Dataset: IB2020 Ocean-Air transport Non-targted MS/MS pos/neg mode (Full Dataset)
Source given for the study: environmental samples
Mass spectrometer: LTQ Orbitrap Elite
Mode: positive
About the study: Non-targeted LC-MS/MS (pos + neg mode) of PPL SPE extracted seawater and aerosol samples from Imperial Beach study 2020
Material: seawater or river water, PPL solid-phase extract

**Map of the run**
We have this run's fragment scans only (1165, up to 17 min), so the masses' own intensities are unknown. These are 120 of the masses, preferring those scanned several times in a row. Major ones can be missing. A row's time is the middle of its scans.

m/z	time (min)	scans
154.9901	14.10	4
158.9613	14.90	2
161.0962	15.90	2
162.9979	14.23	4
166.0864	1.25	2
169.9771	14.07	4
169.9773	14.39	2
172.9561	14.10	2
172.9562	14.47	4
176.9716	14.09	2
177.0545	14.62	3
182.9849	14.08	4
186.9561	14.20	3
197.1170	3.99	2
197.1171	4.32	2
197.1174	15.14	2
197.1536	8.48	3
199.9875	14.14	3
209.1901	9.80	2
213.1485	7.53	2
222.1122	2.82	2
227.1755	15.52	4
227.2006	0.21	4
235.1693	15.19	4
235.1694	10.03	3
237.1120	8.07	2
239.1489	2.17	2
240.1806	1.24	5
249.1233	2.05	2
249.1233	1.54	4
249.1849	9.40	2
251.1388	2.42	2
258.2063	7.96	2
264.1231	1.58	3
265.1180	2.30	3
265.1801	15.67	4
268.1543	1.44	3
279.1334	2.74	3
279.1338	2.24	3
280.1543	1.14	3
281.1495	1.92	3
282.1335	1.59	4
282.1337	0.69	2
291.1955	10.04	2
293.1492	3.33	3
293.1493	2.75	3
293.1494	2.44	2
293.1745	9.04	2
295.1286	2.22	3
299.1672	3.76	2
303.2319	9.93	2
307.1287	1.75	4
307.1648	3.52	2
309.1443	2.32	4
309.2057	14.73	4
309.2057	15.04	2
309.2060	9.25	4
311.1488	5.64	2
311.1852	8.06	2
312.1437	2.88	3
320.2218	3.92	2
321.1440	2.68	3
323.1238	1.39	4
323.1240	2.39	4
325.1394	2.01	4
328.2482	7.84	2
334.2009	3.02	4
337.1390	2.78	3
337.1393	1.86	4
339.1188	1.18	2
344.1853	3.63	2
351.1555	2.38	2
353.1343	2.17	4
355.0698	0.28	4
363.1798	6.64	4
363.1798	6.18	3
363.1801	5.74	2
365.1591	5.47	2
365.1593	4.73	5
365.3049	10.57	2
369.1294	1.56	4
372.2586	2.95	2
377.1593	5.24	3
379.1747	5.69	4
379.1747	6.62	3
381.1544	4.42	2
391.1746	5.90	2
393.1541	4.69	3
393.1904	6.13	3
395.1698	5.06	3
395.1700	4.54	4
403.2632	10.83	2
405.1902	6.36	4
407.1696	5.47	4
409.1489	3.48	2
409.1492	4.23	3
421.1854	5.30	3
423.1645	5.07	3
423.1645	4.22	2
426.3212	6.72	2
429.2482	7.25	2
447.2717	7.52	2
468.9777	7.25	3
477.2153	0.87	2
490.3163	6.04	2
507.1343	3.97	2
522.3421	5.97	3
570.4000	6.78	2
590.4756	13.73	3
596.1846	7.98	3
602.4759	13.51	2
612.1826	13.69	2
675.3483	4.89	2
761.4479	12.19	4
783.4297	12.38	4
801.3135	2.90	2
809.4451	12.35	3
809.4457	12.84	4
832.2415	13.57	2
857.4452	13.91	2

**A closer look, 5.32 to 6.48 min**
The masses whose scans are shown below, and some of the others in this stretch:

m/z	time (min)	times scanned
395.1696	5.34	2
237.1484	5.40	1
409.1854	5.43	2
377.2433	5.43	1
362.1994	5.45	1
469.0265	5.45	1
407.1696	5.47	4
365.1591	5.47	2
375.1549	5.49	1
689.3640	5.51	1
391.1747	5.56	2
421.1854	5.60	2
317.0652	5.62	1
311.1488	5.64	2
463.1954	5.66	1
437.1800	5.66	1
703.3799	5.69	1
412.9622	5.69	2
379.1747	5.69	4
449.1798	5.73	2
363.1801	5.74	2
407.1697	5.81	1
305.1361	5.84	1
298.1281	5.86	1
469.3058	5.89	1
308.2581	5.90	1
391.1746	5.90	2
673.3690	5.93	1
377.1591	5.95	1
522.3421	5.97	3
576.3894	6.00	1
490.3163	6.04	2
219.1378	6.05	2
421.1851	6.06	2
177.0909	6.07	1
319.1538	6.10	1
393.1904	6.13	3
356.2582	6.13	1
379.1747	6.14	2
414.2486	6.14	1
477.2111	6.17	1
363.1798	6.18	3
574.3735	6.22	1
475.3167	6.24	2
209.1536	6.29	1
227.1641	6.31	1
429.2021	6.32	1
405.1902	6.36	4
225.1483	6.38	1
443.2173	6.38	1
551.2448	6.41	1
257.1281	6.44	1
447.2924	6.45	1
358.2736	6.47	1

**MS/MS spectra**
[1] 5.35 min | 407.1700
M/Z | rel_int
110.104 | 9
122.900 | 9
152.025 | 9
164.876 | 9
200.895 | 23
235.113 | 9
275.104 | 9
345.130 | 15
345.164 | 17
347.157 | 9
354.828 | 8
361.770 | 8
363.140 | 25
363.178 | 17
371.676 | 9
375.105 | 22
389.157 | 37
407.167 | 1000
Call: Ion formula C21H27O8+; adduct and structure open. A better scan would help confirm this.

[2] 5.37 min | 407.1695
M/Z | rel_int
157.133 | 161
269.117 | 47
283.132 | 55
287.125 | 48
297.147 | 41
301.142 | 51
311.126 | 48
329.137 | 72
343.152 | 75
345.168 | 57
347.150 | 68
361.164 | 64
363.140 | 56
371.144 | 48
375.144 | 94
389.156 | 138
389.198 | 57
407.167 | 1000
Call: Ion formula C21H27O8+; adduct and structure open. A better scan would help confirm this.
Annotated peaks:
- m/z 269.117 C17H17O3+
- m/z 283.132 C18H19O3+
- m/z 287.125 C17H19O4+
- m/z 297.147 C19H21O3+
- m/z 301.142 C18H21O4+
- m/z 311.126 C19H19O4+
- m/z 329.137 C19H21O5+
- m/z 343.152 C20H23O5+
- m/z 345.168 C20H25O5+
- m/z 347.150 C19H23O6+
- m/z 361.164 C20H25O6+
- m/z 363.140 C19H23O7+
- m/z 375.144 C20H23O7+
- m/z 389.156 C21H25O7+
- m/z 407.167 C21H27O8+ (precursor)

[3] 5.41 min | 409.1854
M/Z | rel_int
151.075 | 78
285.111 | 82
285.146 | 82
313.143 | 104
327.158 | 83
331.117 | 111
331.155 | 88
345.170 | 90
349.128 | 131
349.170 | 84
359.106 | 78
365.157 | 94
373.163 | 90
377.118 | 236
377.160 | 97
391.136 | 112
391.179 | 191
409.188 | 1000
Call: Neutral losses: CH4O to 377.160, 2 H2O to 373.163, CH2O2 + H2O to 345.170.

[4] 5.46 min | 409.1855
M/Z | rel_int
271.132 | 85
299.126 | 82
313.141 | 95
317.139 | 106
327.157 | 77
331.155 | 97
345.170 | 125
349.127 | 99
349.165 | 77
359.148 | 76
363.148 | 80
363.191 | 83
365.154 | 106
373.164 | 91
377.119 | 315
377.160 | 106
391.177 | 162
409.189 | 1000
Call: Neutral losses: CH4O to 377.160, 2 H2O to 373.164, C2H4O2 to 349.165, CH2O2 + H2O to 345.170.

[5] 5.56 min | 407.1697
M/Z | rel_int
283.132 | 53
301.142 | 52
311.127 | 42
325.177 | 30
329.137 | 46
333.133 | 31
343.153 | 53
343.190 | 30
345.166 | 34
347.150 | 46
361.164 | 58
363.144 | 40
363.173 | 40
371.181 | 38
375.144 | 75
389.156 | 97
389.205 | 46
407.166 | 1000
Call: Ion C21H27O8+, likely [M+H]+ of C21H26O8; structure open.
Annotated peaks:
- m/z 283.132 C18H19O3+
- m/z 301.142 C18H21O4+
- m/z 311.127 C19H19O4+
- m/z 329.137 C19H21O5+
- m/z 333.133 C18H21O6+
- m/z 343.153 C20H23O5+
- m/z 345.166 C20H25O5+
- m/z 347.150 C19H23O6+
- m/z 361.164 C20H25O6+
- m/z 363.144 C19H23O7+
- m/z 375.144 C20H23O7+
- m/z 389.156 C21H25O7+
- m/z 407.166 C21H27O8+ (precursor)

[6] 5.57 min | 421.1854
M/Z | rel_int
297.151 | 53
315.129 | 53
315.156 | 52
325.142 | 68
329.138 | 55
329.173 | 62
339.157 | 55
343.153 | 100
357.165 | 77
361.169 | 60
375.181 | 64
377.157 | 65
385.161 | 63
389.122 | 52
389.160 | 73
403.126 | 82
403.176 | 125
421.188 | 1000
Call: Ion C22H29O8+, likely [M+H]+ of C22H28O8; structure open.
Annotated peaks:
- m/z 315.156 C19H23O4+
- m/z 325.142 C20H21O4+
- m/z 329.138 C19H21O5+
- m/z 329.173 C20H25O4+
- m/z 339.157 C21H23O4+
- m/z 343.153 C20H23O5+
- m/z 375.181 C21H27O6+
- m/z 377.157 C20H25O7+
- m/z 385.161 C22H25O6+
- m/z 389.160 C21H25O7+
- m/z 403.176 C22H27O7+
- m/z 421.188 C22H29O8+ (precursor)

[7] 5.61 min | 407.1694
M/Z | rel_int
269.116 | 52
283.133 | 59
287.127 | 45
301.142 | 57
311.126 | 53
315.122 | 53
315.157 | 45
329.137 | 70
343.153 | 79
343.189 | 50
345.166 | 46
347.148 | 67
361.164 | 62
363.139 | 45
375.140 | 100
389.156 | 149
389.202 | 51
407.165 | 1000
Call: Ion C21H27O8+, likely [M+H]+ of C21H26O8; structure open.
Annotated peaks:
- m/z 269.116 C17H17O3+
- m/z 283.133 C18H19O3+
- m/z 287.127 C17H19O4+
- m/z 301.142 C18H21O4+
- m/z 311.126 C19H19O4+
- m/z 315.122 C18H19O5+
- m/z 315.157 C19H23O4+
- m/z 329.137 C19H21O5+
- m/z 343.153 C20H23O5+
- m/z 345.166 C20H25O5+
- m/z 347.148 C19H23O6+
- m/z 361.164 C20H25O6+
- m/z 375.140 C20H23O7+
- m/z 389.156 C21H25O7+
- m/z 407.165 C21H27O8+ (precursor)

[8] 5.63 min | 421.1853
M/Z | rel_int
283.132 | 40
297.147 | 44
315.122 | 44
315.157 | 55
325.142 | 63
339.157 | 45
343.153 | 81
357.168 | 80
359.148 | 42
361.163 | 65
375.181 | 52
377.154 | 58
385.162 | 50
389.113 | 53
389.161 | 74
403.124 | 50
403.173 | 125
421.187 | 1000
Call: Ion C22H29O8+, likely [M+H]+ of C22H28O8; structure open.
Annotated peaks:
- m/z 283.132 C18H19O3+
- m/z 297.147 C19H21O3+
- m/z 315.122 C18H19O5+
- m/z 315.157 C19H23O4+
- m/z 325.142 C20H21O4+
- m/z 339.157 C21H23O4+
- m/z 343.153 C20H23O5+
- m/z 357.168 C21H25O5+
- m/z 359.148 C20H23O6+
- m/z 361.163 C20H25O6+
- m/z 375.181 C21H27O6+
- m/z 385.162 C22H25O6+
- m/z 389.161 C21H25O7+
- m/z 403.173 C22H27O7+
- m/z 421.187 C22H29O8+ (precursor)

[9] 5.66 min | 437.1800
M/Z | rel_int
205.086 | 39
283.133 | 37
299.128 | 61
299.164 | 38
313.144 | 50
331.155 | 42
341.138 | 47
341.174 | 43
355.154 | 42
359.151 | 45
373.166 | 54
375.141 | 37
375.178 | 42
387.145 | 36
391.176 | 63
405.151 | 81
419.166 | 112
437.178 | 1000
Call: Ion formula C22H29O9+; adduct and structure open.
Possible structures for C22H28O9 [M+H]+ (probability):
- holocanthone, CC(=O)OC1C(=O)OC2CC3C(C)=CC(=O)C(O)C3(C)C3C4(O)OCC23C1C(C)C4O: 19%
- not listed: 81%
Annotated peaks:
- m/z 205.086 C12H13O3+
- m/z 283.133 C18H19O3+
- m/z 299.128 C18H19O4+
- m/z 299.164 C19H23O3+
- m/z 313.144 C19H21O4+
- m/z 331.155 C19H23O5+
- m/z 341.138 C20H21O5+
- m/z 341.174 C21H25O4+
- m/z 355.154 C21H23O5+
- m/z 373.166 C21H25O6+
- m/z 375.141 C20H23O7+
- m/z 375.178 C21H27O6+
- m/z 387.145 C21H23O7+
- m/z 391.176 C21H27O7+
- m/z 405.151 C21H25O8+
- m/z 419.166 C22H27O8+
- m/z 437.178 C22H29O9+ (precursor)

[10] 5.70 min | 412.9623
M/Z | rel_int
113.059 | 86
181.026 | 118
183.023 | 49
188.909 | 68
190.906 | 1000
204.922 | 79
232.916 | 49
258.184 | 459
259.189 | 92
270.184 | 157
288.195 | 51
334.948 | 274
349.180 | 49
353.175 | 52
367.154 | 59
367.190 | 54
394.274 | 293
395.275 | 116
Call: Likely inorganic or metal-containing ion. A better scan would help confirm this.

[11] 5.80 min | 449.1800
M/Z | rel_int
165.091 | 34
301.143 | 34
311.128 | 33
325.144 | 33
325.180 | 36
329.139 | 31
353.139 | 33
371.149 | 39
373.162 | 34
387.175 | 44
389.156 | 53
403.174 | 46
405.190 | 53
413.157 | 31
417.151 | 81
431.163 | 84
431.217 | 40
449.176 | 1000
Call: Tentative composition C23H29O9+. A better scan would help confirm this.
Annotated peaks:
- m/z 165.091 C10H13O2+
- m/z 301.143 C18H21O4+
- m/z 311.128 C19H19O4+
- m/z 325.144 C20H21O4+
- m/z 325.180 C21H25O3+
- m/z 329.139 C19H21O5+
- m/z 353.139 C21H21O5+
- m/z 371.149 C21H23O6+
- m/z 373.162 C21H25O6+
- m/z 389.156 C21H25O7+
- m/z 403.174 C22H27O7+
- m/z 405.190 C22H29O7+
- m/z 413.157 C23H25O7+
- m/z 417.151 C22H25O8+
- m/z 449.176 C23H29O9+ (precursor)

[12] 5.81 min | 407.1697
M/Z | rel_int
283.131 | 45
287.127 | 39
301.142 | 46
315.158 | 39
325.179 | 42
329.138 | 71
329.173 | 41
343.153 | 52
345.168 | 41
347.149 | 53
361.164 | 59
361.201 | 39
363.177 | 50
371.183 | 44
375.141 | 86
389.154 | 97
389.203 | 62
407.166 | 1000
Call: Ion C21H27O8+, likely [M+H]+ of C21H26O8; structure open.
Annotated peaks:
- m/z 283.131 C18H19O3+
- m/z 287.127 C17H19O4+
- m/z 301.142 C18H21O4+
- m/z 315.158 C19H23O4+
- m/z 329.138 C19H21O5+
- m/z 329.173 C20H25O4+
- m/z 343.153 C20H23O5+
- m/z 345.168 C20H25O5+
- m/z 347.149 C19H23O6+
- m/z 361.164 C20H25O6+
- m/z 363.177 C20H27O6+
- m/z 375.141 C20H23O7+
- m/z 407.166 C21H27O8+ (precursor)

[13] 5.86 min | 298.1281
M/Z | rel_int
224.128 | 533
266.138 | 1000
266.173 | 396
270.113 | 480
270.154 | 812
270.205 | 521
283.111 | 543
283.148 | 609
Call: Ion formula C14H20NO6+; adduct and structure open. A better scan would help confirm this.

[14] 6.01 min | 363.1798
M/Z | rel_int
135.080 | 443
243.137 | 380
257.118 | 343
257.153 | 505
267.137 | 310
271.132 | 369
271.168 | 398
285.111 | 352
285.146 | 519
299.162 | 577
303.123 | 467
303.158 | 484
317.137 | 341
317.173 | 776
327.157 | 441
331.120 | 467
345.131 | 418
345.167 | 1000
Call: Neutral losses: H2O to 345.167, CH2O2 to 317.173, C2H4O2 to 303.158, CH2O2 + H2O to 299.162. Tentative formulas, best first: C20H27O6+, score 0.82; C21H23N4O2+, score 0.15. Top candidate: [M+H]+ of C20H26O6. Assuming C20H27O6+: assigned ions: 345.167 C20H25O5+, 327.157 C20H23O4+, 317.173 C19H25O4+, 317.137 C18H21O5+, 303.158 C18H23O4+, 303.123 C17H19O5+, 299.162 C19H23O3+, 285.146 C18H21O3+, 285.111 C17H17O4+, 271.168 C18H23O2+, 271.132 C17H19O3+, 267.137 C18H19O2+, 257.153 C17H21O2+, 257.118 C16H17O3+, 243.137 C16H19O2+, 135.080 C9H11O+.

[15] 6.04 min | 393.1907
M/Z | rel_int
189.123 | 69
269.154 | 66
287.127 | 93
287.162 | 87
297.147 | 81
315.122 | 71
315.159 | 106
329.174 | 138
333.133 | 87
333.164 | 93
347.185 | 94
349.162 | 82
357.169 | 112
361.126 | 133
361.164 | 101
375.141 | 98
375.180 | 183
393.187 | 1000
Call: Ion C21H29O7+, likely [M+H]+ of C21H28O7; structure open.
Annotated peaks:
- m/z 269.154 C18H21O2+
- m/z 287.127 C17H19O4+
- m/z 287.162 C18H23O3+
- m/z 297.147 C19H21O3+
- m/z 315.122 C18H19O5+
- m/z 315.159 C19H23O4+
- m/z 329.174 C20H25O4+
- m/z 333.133 C18H21O6+
- m/z 347.185 C20H27O5+
- m/z 349.162 C19H25O6+
- m/z 357.169 C21H25O5+
- m/z 361.164 C20H25O6+
- m/z 375.180 C21H27O6+
- m/z 393.187 C21H29O7+ (precursor)

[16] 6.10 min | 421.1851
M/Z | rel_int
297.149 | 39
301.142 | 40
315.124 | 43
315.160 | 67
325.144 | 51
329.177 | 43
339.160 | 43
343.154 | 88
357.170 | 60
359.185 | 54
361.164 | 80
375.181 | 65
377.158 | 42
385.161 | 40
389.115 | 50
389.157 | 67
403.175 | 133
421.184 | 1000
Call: Ion C22H29O8+, likely [M+H]+ of C22H28O8; structure open.
Annotated peaks:
- m/z 297.149 C19H21O3+
- m/z 301.142 C18H21O4+
- m/z 315.160 C19H23O4+
- m/z 325.144 C20H21O4+
- m/z 339.160 C21H23O4+
- m/z 343.154 C20H23O5+
- m/z 357.170 C21H25O5+
- m/z 359.185 C21H27O5+
- m/z 361.164 C20H25O6+
- m/z 375.181 C21H27O6+
- m/z 377.158 C20H25O7+
- m/z 385.161 C22H25O6+
- m/z 389.157 C21H25O7+
- m/z 403.175 C22H27O7+
- m/z 421.184 C22H29O8+ (precursor)

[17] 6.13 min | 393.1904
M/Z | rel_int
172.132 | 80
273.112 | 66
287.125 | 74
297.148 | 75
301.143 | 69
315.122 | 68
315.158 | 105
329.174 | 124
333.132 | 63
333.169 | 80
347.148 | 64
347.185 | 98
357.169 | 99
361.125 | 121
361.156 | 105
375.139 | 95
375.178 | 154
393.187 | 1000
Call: Ion C21H29O7+, likely [M+H]+ of C21H28O7; structure open.
Annotated peaks:
- m/z 273.112 C16H17O4+
- m/z 287.125 C17H19O4+
- m/z 297.148 C19H21O3+
- m/z 301.143 C18H21O4+
- m/z 315.122 C18H19O5+
- m/z 315.158 C19H23O4+
- m/z 329.174 C20H25O4+
- m/z 333.132 C18H21O6+
- m/z 333.169 C19H25O5+
- m/z 347.148 C19H23O6+
- m/z 347.185 C20H27O5+
- m/z 357.169 C21H25O5+
- m/z 375.178 C21H27O6+
- m/z 393.187 C21H29O7+ (precursor)

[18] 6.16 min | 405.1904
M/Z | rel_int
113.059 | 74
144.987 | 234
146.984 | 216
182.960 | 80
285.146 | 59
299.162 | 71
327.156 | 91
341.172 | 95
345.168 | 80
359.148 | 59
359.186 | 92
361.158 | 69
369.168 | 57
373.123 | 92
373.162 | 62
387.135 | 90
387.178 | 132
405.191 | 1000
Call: Ion C22H29O7+, likely [M+H]+ of C22H28O7; structure open. A better scan would help confirm this.
Annotated peaks:
- m/z 113.059 C6H9O2+
- m/z 285.146 C18H21O3+
- m/z 299.162 C19H23O3+
- m/z 327.156 C20H23O4+
- m/z 341.172 C21H25O4+
- m/z 345.168 C20H25O5+
- m/z 359.148 C20H23O6+
- m/z 359.186 C21H27O5+
- m/z 369.168 C22H25O5+
- m/z 373.162 C21H25O6+
- m/z 387.178 C22H27O6+
- m/z 405.191 C22H29O7+ (precursor)

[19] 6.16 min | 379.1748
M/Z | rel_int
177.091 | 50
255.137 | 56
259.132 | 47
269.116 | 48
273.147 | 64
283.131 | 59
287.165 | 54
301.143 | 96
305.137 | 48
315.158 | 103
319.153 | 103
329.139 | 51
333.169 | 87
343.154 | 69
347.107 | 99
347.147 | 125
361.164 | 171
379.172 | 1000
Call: Ion C20H27O7+, likely [M+H]+ of C20H26O7; structure open.
Annotated peaks:
- m/z 177.091 C11H13O2+
- m/z 255.137 C17H19O2+
- m/z 259.132 C16H19O3+
- m/z 269.116 C17H17O3+
- m/z 273.147 C17H21O3+
- m/z 283.131 C18H19O3+
- m/z 287.165 C18H23O3+
- m/z 301.143 C18H21O4+
- m/z 305.137 C17H21O5+
- m/z 315.158 C19H23O4+
- m/z 319.153 C18H23O5+
- m/z 329.139 C19H21O5+
- m/z 333.169 C19H25O5+
- m/z 343.154 C20H23O5+
- m/z 347.147 C19H23O6+
- m/z 361.164 C20H25O6+
- m/z 379.172 C20H27O7+ (precursor)

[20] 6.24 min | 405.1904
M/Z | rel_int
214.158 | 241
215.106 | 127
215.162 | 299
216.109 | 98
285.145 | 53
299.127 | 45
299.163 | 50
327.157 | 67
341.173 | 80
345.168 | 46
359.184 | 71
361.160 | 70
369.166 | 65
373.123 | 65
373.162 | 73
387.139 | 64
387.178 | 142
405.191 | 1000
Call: Ion C22H29O7+, likely [M+H]+ of C22H28O7; structure open.
Annotated peaks:
- m/z 215.106 C14H15O2+
- m/z 299.127 C18H19O4+
- m/z 299.163 C19H23O3+
- m/z 327.157 C20H23O4+
- m/z 341.173 C21H25O4+
- m/z 345.168 C20H25O5+
- m/z 359.184 C21H27O5+
- m/z 369.166 C22H25O5+
- m/z 373.162 C21H25O6+
- m/z 387.178 C22H27O6+
- m/z 405.191 C22H29O7+ (precursor)

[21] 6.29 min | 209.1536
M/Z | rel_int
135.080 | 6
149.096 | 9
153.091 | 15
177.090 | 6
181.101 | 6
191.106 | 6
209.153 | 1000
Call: Tentative composition C13H21O2+.
Annotated peaks:
- m/z 135.080 C9H11O+
- m/z 149.096 C10H13O+
- m/z 153.091 C9H13O2+
- m/z 209.153 C13H21O2+ (precursor)

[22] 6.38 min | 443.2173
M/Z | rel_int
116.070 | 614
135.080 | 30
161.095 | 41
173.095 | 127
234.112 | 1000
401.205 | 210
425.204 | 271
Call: Ion formula C24H31N2O6+; adduct and structure open. Class: Benzene and substituted derivatives.
Annotated peaks:
- m/z 116.070 C5H10NO2+
- m/z 161.095 C11H13O+
- m/z 173.095 C12H13O+
- m/z 234.112 C13H16NO3+
- m/z 401.205 C22H29N2O5+
- m/z 425.204 C24H29N2O5+

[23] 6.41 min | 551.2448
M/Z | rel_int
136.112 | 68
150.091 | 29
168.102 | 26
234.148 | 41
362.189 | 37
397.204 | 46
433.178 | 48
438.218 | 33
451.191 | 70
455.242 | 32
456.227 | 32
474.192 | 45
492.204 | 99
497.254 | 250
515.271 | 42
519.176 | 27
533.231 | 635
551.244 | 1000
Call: Neutral losses: H2O to 533.231. Low-mass fragments fit 136.112 C9H14N+. Tentative formulas, best first: C30H33F2N4O4+, score 0.27.

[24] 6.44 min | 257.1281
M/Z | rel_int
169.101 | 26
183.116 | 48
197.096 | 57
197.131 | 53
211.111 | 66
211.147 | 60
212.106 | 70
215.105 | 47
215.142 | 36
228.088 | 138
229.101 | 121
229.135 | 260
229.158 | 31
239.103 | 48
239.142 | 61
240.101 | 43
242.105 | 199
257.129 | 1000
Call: Ion formula C15H17N2O2+; adduct and structure open.

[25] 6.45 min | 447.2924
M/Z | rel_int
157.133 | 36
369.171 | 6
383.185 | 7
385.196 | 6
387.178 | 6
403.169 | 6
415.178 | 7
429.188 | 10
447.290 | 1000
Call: Tentative composition C21H44NaO8+. Another ion of the same compound would help confirm this.

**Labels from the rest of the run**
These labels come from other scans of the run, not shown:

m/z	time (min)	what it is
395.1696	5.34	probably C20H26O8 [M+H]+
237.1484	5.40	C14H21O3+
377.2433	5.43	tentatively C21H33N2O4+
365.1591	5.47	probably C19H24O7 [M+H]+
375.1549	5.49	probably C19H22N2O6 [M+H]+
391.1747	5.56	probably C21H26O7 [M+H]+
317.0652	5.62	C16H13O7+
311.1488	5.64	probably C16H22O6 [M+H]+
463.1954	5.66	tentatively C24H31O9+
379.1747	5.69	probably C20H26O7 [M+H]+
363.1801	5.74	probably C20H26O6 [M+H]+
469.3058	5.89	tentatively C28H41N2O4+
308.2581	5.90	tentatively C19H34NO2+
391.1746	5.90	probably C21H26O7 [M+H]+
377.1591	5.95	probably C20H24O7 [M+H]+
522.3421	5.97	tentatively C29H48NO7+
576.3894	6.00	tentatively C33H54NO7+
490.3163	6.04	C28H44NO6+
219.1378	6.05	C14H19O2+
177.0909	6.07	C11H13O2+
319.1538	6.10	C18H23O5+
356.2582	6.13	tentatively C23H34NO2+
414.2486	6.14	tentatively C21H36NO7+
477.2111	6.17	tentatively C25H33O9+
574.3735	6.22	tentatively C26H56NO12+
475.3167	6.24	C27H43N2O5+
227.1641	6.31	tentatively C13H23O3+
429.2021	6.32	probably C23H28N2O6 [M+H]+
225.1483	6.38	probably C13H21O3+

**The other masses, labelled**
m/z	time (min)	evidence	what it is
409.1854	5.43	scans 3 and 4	unassigned
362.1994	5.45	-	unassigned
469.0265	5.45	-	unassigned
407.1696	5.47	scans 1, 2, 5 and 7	probably C21H26O8 [M+H]+
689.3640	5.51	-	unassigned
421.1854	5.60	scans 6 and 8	probably C22H28O8 [M+H]+
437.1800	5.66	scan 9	C22H29O9+
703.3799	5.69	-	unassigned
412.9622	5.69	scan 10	probably an inorganic or metal-containing ion
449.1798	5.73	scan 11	tentatively C23H29O9+
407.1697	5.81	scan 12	probably C21H26O8 [M+H]+
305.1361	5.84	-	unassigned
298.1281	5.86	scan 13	probably C14H20NO6+
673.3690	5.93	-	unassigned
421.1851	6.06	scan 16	probably C22H28O8 [M+H]+
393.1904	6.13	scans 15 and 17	probably C21H28O7 [M+H]+
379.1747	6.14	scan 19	probably C20H26O7 [M+H]+
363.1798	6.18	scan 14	unassigned
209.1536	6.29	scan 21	tentatively C13H21O2+
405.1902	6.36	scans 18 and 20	probably C22H28O7 [M+H]+
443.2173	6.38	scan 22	C24H31N2O6+
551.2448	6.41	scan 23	unassigned
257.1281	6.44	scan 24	probably C15H17N2O2+
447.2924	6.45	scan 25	tentatively C21H44NaO8+
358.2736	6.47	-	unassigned